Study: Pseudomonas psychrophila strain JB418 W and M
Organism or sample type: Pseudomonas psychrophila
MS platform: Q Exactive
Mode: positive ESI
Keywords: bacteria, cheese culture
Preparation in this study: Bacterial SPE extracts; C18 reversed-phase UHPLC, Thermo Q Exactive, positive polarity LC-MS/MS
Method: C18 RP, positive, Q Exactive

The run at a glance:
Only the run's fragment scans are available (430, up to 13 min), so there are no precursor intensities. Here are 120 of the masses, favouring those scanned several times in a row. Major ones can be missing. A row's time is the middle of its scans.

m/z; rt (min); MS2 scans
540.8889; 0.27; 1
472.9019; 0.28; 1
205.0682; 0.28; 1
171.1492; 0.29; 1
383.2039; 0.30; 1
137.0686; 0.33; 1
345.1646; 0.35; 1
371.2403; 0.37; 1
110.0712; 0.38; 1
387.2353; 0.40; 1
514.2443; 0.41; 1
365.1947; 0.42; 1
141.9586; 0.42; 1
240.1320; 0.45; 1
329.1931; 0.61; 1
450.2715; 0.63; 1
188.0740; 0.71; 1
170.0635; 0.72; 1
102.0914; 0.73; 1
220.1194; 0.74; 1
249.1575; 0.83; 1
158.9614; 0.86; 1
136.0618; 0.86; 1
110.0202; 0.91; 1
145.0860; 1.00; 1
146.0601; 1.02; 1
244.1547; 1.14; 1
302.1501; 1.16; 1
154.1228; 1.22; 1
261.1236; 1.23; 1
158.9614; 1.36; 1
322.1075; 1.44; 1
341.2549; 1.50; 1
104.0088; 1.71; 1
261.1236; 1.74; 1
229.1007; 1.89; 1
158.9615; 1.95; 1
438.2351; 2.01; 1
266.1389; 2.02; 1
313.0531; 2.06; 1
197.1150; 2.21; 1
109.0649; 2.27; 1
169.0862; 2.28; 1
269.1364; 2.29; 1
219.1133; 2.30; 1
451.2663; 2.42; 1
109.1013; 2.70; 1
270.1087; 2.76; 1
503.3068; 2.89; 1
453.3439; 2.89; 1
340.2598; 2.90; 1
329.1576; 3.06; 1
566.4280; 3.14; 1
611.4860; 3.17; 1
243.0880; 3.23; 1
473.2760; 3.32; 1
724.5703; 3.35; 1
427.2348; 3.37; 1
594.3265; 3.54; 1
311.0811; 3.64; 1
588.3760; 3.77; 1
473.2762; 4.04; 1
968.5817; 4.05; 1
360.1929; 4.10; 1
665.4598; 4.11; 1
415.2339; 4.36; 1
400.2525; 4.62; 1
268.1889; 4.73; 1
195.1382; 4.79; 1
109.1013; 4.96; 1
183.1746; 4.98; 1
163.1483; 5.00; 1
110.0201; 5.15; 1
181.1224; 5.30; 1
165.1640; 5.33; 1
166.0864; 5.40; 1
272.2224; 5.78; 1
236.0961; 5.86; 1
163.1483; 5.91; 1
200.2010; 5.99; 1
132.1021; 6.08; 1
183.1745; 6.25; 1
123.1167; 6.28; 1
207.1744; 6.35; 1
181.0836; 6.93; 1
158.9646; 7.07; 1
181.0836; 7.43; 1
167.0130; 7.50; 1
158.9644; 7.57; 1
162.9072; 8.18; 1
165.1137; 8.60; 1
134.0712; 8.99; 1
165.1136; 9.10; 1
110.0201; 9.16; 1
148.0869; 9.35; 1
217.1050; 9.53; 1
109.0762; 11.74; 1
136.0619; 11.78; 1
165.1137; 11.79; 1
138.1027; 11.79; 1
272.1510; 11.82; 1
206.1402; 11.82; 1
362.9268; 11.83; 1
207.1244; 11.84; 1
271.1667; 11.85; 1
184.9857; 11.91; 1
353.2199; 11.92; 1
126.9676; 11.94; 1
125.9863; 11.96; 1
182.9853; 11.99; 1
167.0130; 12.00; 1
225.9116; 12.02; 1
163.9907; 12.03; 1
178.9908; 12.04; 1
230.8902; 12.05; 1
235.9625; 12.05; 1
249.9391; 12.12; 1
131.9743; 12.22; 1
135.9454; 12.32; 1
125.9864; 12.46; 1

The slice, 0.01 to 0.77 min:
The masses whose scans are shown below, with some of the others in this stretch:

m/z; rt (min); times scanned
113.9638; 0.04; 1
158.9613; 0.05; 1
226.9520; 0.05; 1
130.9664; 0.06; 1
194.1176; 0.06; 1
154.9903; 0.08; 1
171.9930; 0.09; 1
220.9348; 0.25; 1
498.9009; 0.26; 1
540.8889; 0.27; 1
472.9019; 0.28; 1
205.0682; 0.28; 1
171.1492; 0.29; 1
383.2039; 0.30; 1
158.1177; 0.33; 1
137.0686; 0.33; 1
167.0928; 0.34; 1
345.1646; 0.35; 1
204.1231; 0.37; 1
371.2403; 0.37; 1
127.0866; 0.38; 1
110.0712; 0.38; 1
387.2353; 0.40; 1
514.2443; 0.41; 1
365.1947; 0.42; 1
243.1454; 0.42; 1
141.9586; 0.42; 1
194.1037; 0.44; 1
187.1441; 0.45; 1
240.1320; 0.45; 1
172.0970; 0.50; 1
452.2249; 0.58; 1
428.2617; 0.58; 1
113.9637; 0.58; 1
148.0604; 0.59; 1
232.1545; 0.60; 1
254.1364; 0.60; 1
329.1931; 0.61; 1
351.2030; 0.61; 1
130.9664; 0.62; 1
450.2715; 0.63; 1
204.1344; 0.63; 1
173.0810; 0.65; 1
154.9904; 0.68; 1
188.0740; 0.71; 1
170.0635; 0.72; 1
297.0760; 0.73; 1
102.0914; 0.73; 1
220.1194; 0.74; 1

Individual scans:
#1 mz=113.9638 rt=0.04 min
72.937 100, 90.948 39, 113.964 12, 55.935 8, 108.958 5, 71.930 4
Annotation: Reads as inorganic or metal-containing ion. Estimated probability 0.80.

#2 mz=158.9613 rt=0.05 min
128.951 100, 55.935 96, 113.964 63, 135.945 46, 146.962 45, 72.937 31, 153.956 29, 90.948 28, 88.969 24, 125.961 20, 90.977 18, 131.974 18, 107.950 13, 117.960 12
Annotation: Reads as salt cluster ion. Estimated probability 0.80.

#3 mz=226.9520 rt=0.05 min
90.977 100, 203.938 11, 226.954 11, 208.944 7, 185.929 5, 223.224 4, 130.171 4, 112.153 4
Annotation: Reads as salt cluster ion. Estimated probability 0.80.

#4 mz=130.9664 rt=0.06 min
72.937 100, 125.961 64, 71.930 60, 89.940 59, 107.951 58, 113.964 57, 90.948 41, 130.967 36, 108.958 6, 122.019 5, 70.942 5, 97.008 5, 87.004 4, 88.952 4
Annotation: Reads as inorganic or metal-containing ion. Estimated probability 0.80.

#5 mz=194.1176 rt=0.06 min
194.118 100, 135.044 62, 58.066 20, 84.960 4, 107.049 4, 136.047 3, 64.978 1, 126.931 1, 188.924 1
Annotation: [M]+ of C11H16NO2; best candidate, uncertain: (4-carboxyphenyl)methyl-trimethylazanium, C[N+](C)(C)Cc1ccc(C(=O)O)cc1. Estimated probability 0.57.
Peak assignments:
- 58.066 = C3H8N+ (loss of C8H8O2)
- 107.049 = C7H7O+ (loss of C4H9NO)
- 135.044 = C8H7O2+ (loss of C3H9N)
- 194.118 = precursor
Possible structures for C11H16NO2 [M]+ (probability):
- (4-carboxyphenyl)methyl-trimethylazanium, C[N+](C)(C)Cc1ccc(C(=O)O)cc1 (0.57)
- (3-carboxyphenyl)methyl-trimethylazanium, C[N+](C)(C)Cc1cccc(C(=O)O)c1 (0.06)
- not listed (0.37)

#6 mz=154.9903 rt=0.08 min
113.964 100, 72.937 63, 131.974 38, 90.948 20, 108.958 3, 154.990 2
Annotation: Reads as inorganic or metal-containing ion. Estimated probability 0.80.

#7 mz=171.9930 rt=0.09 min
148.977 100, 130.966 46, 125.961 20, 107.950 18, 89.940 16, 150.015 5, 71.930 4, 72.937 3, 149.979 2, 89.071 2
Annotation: Reads as inorganic or metal-containing ion. Estimated probability 0.80.

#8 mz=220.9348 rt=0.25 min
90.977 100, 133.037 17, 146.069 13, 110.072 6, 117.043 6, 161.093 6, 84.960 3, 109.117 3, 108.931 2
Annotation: Reads as inorganic or metal-containing ion. A better scan would help confirm this. Estimated probability 0.78.

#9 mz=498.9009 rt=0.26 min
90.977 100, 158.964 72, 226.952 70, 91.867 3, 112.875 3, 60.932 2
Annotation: Reads as salt cluster ion. Estimated probability 0.96.

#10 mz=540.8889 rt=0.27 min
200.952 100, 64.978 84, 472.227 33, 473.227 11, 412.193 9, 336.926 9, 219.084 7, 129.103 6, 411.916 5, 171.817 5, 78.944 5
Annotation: Reads as inorganic or metal-containing ion. Estimated probability 0.80.

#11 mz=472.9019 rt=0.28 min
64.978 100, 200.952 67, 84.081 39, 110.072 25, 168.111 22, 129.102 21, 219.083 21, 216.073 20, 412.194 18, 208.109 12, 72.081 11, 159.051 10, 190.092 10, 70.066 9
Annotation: Small ions: 129.102 C6H13N2O+, 110.072 C5H8N3+, 84.081 C5H10N+, 72.081 C4H10N+, 70.066 C4H8N+. Often a marker: 110.072 (histidine immonium), 84.081 (lysine or pipecolate immonium); isomers are possible. No formula scored well. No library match.

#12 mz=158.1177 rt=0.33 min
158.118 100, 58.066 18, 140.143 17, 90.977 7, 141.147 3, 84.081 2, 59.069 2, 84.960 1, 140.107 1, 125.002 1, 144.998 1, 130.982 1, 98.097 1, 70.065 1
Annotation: Ion formula C8H16NO2+; adduct and structure open.

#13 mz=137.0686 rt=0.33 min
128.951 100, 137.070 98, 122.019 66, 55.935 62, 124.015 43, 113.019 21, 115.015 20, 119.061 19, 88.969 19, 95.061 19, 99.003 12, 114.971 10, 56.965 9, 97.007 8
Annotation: Small ions: 95.061 C5H7N2+. No formula scored well. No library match.

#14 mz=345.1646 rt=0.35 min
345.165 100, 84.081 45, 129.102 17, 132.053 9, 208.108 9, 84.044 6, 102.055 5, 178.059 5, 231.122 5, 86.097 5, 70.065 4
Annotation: Small ions: 129.102 C6H13N2O+, 102.055 C4H8NO2+, 84.081 C5H10N+, 84.044 C4H6NO+, 70.065 C4H8N+. Often a marker: 84.081 (lysine or pipecolate immonium); isomers are possible. No formula scored well. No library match.

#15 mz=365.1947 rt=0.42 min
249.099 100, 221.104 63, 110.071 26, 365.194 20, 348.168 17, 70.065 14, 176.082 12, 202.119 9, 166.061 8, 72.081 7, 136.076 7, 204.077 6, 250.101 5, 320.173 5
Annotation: Likely formula C16H24N6O4 ([M+H]+, ion C16H25N6O4+). Estimated probability 0.75.
Peak assignments:
- 70.065 = C4H8N+
- 72.081 = C4H10N+
- 110.071 = C5H8N3+
- 136.076 = C8H10NO+
- 166.061 = C7H8N3O2+ (loss of C9H17N3O2)
- 176.082 = C9H10N3O+ (loss of C7H15N3O3)
- 202.119 = C8H16N3O3+ (loss of C8H9N3O)
- 204.077 = C10H10N3O2+ (loss of C6H15N3O2)
- 221.104 = C10H13N4O2+ (loss of C6H12N2O2)
- 249.099 = C11H13N4O3+ (loss of C5H12N2O)
- 348.168 = C16H22N5O4+ (loss of NH3)
- 365.194 = precursor
Possible structures for C16H24N6O4 [M+H]+ (probability):
- CC(C)C(NC(=O)C(Cc1cnc[nH]1)NC(=O)C1CCC(=O)N1)C(N)=O (0.27)
- not listed (0.73)

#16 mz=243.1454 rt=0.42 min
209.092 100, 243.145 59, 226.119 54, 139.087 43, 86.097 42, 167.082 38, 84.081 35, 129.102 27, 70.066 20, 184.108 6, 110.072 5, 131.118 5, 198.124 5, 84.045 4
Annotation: Ion formula C10H19N4O3+; adduct and structure open. Estimated probability 0.99. Likely class: Carboxylic acids and derivatives.
Peak assignments:
- 70.066 = C4H8N+ (loss of C6H11N3O3)
- 84.045 = C4H6NO+ (loss of C6H13N3O2)
- 84.081 = C5H10N+ (loss of C5H9N3O3)
- 86.097 = C5H12N+ (loss of C5H7N3O3)
- 110.072 = C5H8N3+ (loss of C5H11NO3)
- 129.102 = C6H13N2O+ (loss of C4H6N2O2)
- 131.118 = C6H15N2O+ (loss of C4H4N2O2)
- 139.087 = C7H11N2O+ (loss of C3H8N2O2)
- 167.082 = C8H11N2O2+ (loss of C2H8N2O)
- 184.108 = C8H14N3O2+ (loss of C2H5NO)
- 198.124 = C9H16N3O2+ (loss of CH3NO)
- 226.119 = C10H16N3O3+ (loss of NH3)
- 243.145 = precursor
Possible structures for C10H18N4O3 [M+H]+ (probability):
- 2-amino-N-(2-oxoazepan-3-yl)butanediamide, NC(=O)CC(N)C(=O)NC1CCCCNC1=O (0.29)
- 2-[5-(4-aminobutyl)-3,6-dioxopiperazin-2-yl]acetamide, NCCCCC1NC(=O)C(CC(N)=O)NC1=O (in silico) (0.03)
- not listed (0.68)

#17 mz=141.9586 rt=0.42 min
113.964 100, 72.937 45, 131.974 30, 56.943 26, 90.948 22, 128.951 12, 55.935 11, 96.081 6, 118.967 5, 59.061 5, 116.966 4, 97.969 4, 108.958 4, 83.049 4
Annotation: Reads as inorganic or metal-containing ion. Estimated probability 0.80.

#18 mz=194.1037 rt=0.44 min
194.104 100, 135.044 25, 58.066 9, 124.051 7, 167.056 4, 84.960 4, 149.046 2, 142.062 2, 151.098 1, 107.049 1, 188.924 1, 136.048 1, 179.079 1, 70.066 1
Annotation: Likely formula C8H11N5O ([M+H]+, ion C8H12N5O+).

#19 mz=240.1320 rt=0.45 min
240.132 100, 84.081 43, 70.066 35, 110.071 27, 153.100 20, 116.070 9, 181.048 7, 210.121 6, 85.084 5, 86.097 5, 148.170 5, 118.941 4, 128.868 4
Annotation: Neutral losses: CH2O to 210.121. Small ions: 116.070 C5H10NO2+, 86.097 C5H12N+, 84.081 C5H10N+, 70.066 C4H8N+. Often a marker: 84.081 (lysine or pipecolate immonium), 70.066 (proline immonium); isomers are possible. Tentative formulas, best first: C9H19N3NaO3+ 0.11. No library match.

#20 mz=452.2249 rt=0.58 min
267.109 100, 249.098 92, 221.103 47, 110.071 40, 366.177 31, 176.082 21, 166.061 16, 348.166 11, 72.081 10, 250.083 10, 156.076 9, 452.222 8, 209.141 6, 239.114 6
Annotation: Ion formula probably C19H30N7O6+. Estimated probability 0.55.
Peak assignments:
- 72.081 = C4H10N+
- 110.071 = C5H8N3+
- 156.076 = C6H10N3O2+
- 166.061 = C7H8N3O2+
- 176.082 = C9H10N3O+
- 209.141 = C10H17N4O+
- 239.114 = C10H15N4O3+
- 249.098 = C11H13N4O3+
- 250.083 = C11H12N3O4+
- 267.109 = C11H15N4O4+ (loss of C8H15N3O2)
- 348.166 = C16H22N5O4+ (loss of C3H8N2O2)
- 366.177 = C16H24N5O5+ (loss of C3H6N2O)
- 452.222 = precursor
Possible structures for C19H29N7O6 [M+H]+ (probability):
- C=C(NC(=O)C(NC(=O)C(Cc1cnc[nH]1)NC(=O)C(N)CCC(=O)O)C(C)C)C(N)=O (in silico) (0.17)
- not listed (0.83)

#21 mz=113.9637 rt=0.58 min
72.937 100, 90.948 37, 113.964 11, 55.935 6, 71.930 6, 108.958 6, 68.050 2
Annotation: Reads as inorganic or metal-containing ion. Estimated probability 0.80.

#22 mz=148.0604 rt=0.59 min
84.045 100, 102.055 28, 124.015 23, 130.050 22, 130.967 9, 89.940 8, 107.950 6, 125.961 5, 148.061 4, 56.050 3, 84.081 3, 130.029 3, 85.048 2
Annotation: [M+H]+ of C5H9NO4; a weak lead is glutamic acid, NC(CCC(=O)O)C(=O)O or something close to it. Estimated probability 0.62. Likely class: Carboxylic acids and derivatives.
Peak assignments:
- 84.045 = C4H6NO+ (loss of CH2O2 + H2O)
- 102.055 = C4H8NO2+ (loss of CH2O2)
- 130.050 = C5H8NO3+ (loss of H2O)
- 148.061 = precursor
Possible structures for C5H9NO4 [M+H]+ (probability):
- glutamic acid, NC(CCC(=O)O)C(=O)O (0.38)
- 4-amino-4-formyloxybutanoic acid, NC(CCC(=O)O)OC=O (0.04)
- not listed (0.58)

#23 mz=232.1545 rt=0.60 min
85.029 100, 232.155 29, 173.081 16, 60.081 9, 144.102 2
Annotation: Lipid: CAR 4:0 (C11H21NO4, [M+H]+). The spectrum gives chain length, not branching or attachment site.
Peak assignments:
- 60.081 = C3H10N+ (loss of C8H12O4)
- 85.029 = C4H5O2+ (loss of C7H17NO2)
- 173.081 = C8H13O4+ (loss of C3H9N)
- 232.155 = precursor

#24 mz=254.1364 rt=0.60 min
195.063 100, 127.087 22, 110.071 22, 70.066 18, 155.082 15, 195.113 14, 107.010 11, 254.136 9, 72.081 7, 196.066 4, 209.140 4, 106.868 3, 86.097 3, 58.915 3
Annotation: Appears at about the same time as scan 23, and the two masses fit one molecule, C11H21NO4, as [M+H]+ there and [M+Na]+ here. A weak lead: CAR 4:0, C11H21NO4, [M+Na]+. Estimated probability 0.62.
Peak assignments:
- 70.066 = C4H8N+ (loss of C7H13NaO4)
- 72.081 = C4H10N+ (loss of C7H11NaO4)
- 107.010 = C4H4NaO2+ (loss of C7H17NO2)
- 195.063 = C8H12NaO4+ (loss of C3H9N)
- 254.136 = precursor

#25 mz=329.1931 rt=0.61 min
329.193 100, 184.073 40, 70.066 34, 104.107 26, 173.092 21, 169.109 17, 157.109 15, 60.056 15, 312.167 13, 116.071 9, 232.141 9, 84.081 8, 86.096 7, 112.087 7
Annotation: Neutral losses: NH3 to 312.167. Small ions: 169.109 C7H13N4O+, 157.109 C6H13N4O+, 116.071 C5H10NO2+, 112.087 C5H10N3+, 104.107 C5H14NO+, 86.096 C5H12N+, 84.081 C5H10N+, 70.066 C4H8N+. Often a marker: 104.107 (choline), 84.081 (lysine or pipecolate immonium), 70.066 (proline immonium); isomers are possible. No formula scored well. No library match.

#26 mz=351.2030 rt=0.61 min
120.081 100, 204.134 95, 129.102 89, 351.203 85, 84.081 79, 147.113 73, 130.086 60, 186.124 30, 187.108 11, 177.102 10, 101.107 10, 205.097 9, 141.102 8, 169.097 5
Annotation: [M+H]+ of C17H26N4O4; a weak lead is phenylalanylglycyllysine, NCCCCC(NC(=O)CNC(=O)C(N)Cc1ccccc1)C(=O)O or something close to it. Estimated probability 0.66. Likely class: Polypeptides.
Peak assignments:
- 84.081 = C5H10N+
- 101.107 = C5H13N2+
- 120.081 = C8H10N+
- 129.102 = C6H13N2O+
- 130.086 = C6H12NO2+
- 141.102 = C7H13N2O+
- 147.113 = C6H15N2O2+
- 169.097 = C8H13N2O2+ (loss of C9H14N2O2)
- 177.102 = C10H13N2O+ (loss of C7H14N2O3)
- 186.124 = C8H16N3O2+ (loss of C9H11NO2)
- 187.108 = C8H15N2O3+ (loss of C9H12N2O)
- 204.134 = C8H18N3O3+ (loss of C9H9NO)
- 205.097 = C11H13N2O2+ (loss of C6H14N2O2)
- 351.203 = precursor

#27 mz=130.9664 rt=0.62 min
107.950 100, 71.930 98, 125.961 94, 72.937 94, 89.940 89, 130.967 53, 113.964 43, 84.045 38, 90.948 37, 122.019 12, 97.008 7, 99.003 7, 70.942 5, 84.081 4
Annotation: Reads as inorganic or metal-containing ion. Estimated probability 0.80.

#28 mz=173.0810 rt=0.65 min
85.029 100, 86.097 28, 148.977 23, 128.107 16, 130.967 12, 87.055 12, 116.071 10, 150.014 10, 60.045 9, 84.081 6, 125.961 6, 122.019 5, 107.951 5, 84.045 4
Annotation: Small ions: 116.071 C5H10NO2+, 85.029 C4H5O2+. No formula scored well. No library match.

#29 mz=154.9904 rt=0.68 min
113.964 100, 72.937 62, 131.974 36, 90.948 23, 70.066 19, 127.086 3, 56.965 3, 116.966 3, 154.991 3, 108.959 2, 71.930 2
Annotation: Reads as inorganic or metal-containing ion. Estimated probability 0.80.

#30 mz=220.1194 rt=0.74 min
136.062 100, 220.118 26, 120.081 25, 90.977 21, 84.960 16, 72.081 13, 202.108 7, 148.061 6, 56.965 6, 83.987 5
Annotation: Likely Zeatin, CC(=CCNc1nc[nH]c2ncnc1-2)CO (C10H13N5O, [M+H]+). Estimated probability 0.89. Likely class: Imidazopyrimidines.
Peak assignments:
- 72.081 = C4H10N+ (loss of C6H4N4O)
- 120.081 = C8H10N+ (loss of C2H4N4O)
- 136.062 = C5H6N5+ protonated adenine
- 148.061 = C6H6N5+ (piece *CNc1nc[nH]c2ncnc1-2)
- 220.118 = precursor
Possible structures for C10H13N5O [M+H]+ (probability):
- Zeatin, CC(=CCNc1nc[nH]c2ncnc1-2)CO (0.89)
- not listed (0.11)

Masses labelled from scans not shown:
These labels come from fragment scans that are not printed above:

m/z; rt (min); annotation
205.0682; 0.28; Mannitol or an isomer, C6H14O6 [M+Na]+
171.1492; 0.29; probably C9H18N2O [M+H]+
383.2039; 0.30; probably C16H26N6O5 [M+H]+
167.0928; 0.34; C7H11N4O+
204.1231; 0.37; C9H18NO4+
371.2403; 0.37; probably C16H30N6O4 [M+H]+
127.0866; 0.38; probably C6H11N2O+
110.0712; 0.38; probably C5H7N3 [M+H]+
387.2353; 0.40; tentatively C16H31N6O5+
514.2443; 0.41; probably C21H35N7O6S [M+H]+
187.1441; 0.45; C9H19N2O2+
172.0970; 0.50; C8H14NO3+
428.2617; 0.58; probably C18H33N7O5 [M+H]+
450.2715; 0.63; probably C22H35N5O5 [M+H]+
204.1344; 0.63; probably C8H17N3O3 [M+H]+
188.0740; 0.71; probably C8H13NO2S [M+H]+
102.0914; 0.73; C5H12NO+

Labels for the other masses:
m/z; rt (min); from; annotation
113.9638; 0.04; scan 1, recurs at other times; probably an inorganic or metal-containing ion (perhaps background, or a peak's tail)
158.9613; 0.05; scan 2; probably a salt cluster ion
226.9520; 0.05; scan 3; probably a salt cluster ion
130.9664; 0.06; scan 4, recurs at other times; probably an inorganic or metal-containing ion (perhaps background, or a peak's tail)
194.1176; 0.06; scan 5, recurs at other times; tentatively (4-carboxyphenyl)methyl-trimethylazanium, C11H16NO2 [M]+, usually a lab contaminant (perhaps background, or a peak's tail)
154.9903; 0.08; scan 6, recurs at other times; probably an inorganic or metal-containing ion (perhaps background, or a peak's tail)
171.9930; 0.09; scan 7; probably an inorganic or metal-containing ion
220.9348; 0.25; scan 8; probably an inorganic or metal-containing ion
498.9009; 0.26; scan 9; probably a salt cluster ion
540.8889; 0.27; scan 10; probably an inorganic or metal-containing ion
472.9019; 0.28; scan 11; unassigned
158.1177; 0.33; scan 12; probably C8H16NO2+
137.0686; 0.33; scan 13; unassigned
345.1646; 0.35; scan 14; unassigned
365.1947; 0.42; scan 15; probably C16H24N6O4 [M+H]+
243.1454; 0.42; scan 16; C10H19N4O3+
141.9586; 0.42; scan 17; probably an inorganic or metal-containing ion
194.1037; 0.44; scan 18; probably C8H11N5O [M+H]+
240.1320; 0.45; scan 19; unassigned
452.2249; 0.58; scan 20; tentatively C19H30N7O6+
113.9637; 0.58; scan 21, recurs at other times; probably an inorganic or metal-containing ion (perhaps background, or a peak's tail)
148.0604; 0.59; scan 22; tentatively glutamic acid or an isomer, C5H9NO4 [M+H]+
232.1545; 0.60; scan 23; CAR 4:0, C11H21NO4 [M+H]+
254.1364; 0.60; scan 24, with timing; probably [M+Na]+ of the molecule that gives 232.1545 (CAR 4:0)
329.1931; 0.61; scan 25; unassigned
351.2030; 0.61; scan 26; tentatively phenylalanylglycyllysine or an isomer, C17H26N4O4 [M+H]+
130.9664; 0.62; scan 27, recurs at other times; probably an inorganic or metal-containing ion (perhaps background, or a peak's tail)
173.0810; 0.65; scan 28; unassigned
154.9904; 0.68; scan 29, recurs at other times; probably an inorganic or metal-containing ion (perhaps background, or a peak's tail)
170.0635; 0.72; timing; probably [M+H-H2O]+ of the molecule that gives 188.0740 (C8H13NO2S)
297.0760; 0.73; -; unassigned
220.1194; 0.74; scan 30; likely Zeatin, C10H13N5O [M+H]+

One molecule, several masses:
- At 0.60 min, 2 masses probably come from one molecule, CAR 4:0 (C11H21NO4): 232.1545 [M+H]+ and 254.1364 [M+Na]+.
- At 0.71 min, 2 masses probably come from one molecule, C8H13NO2S: 188.0740 [M+H]+ and 170.0635 [M+H-H2O]+.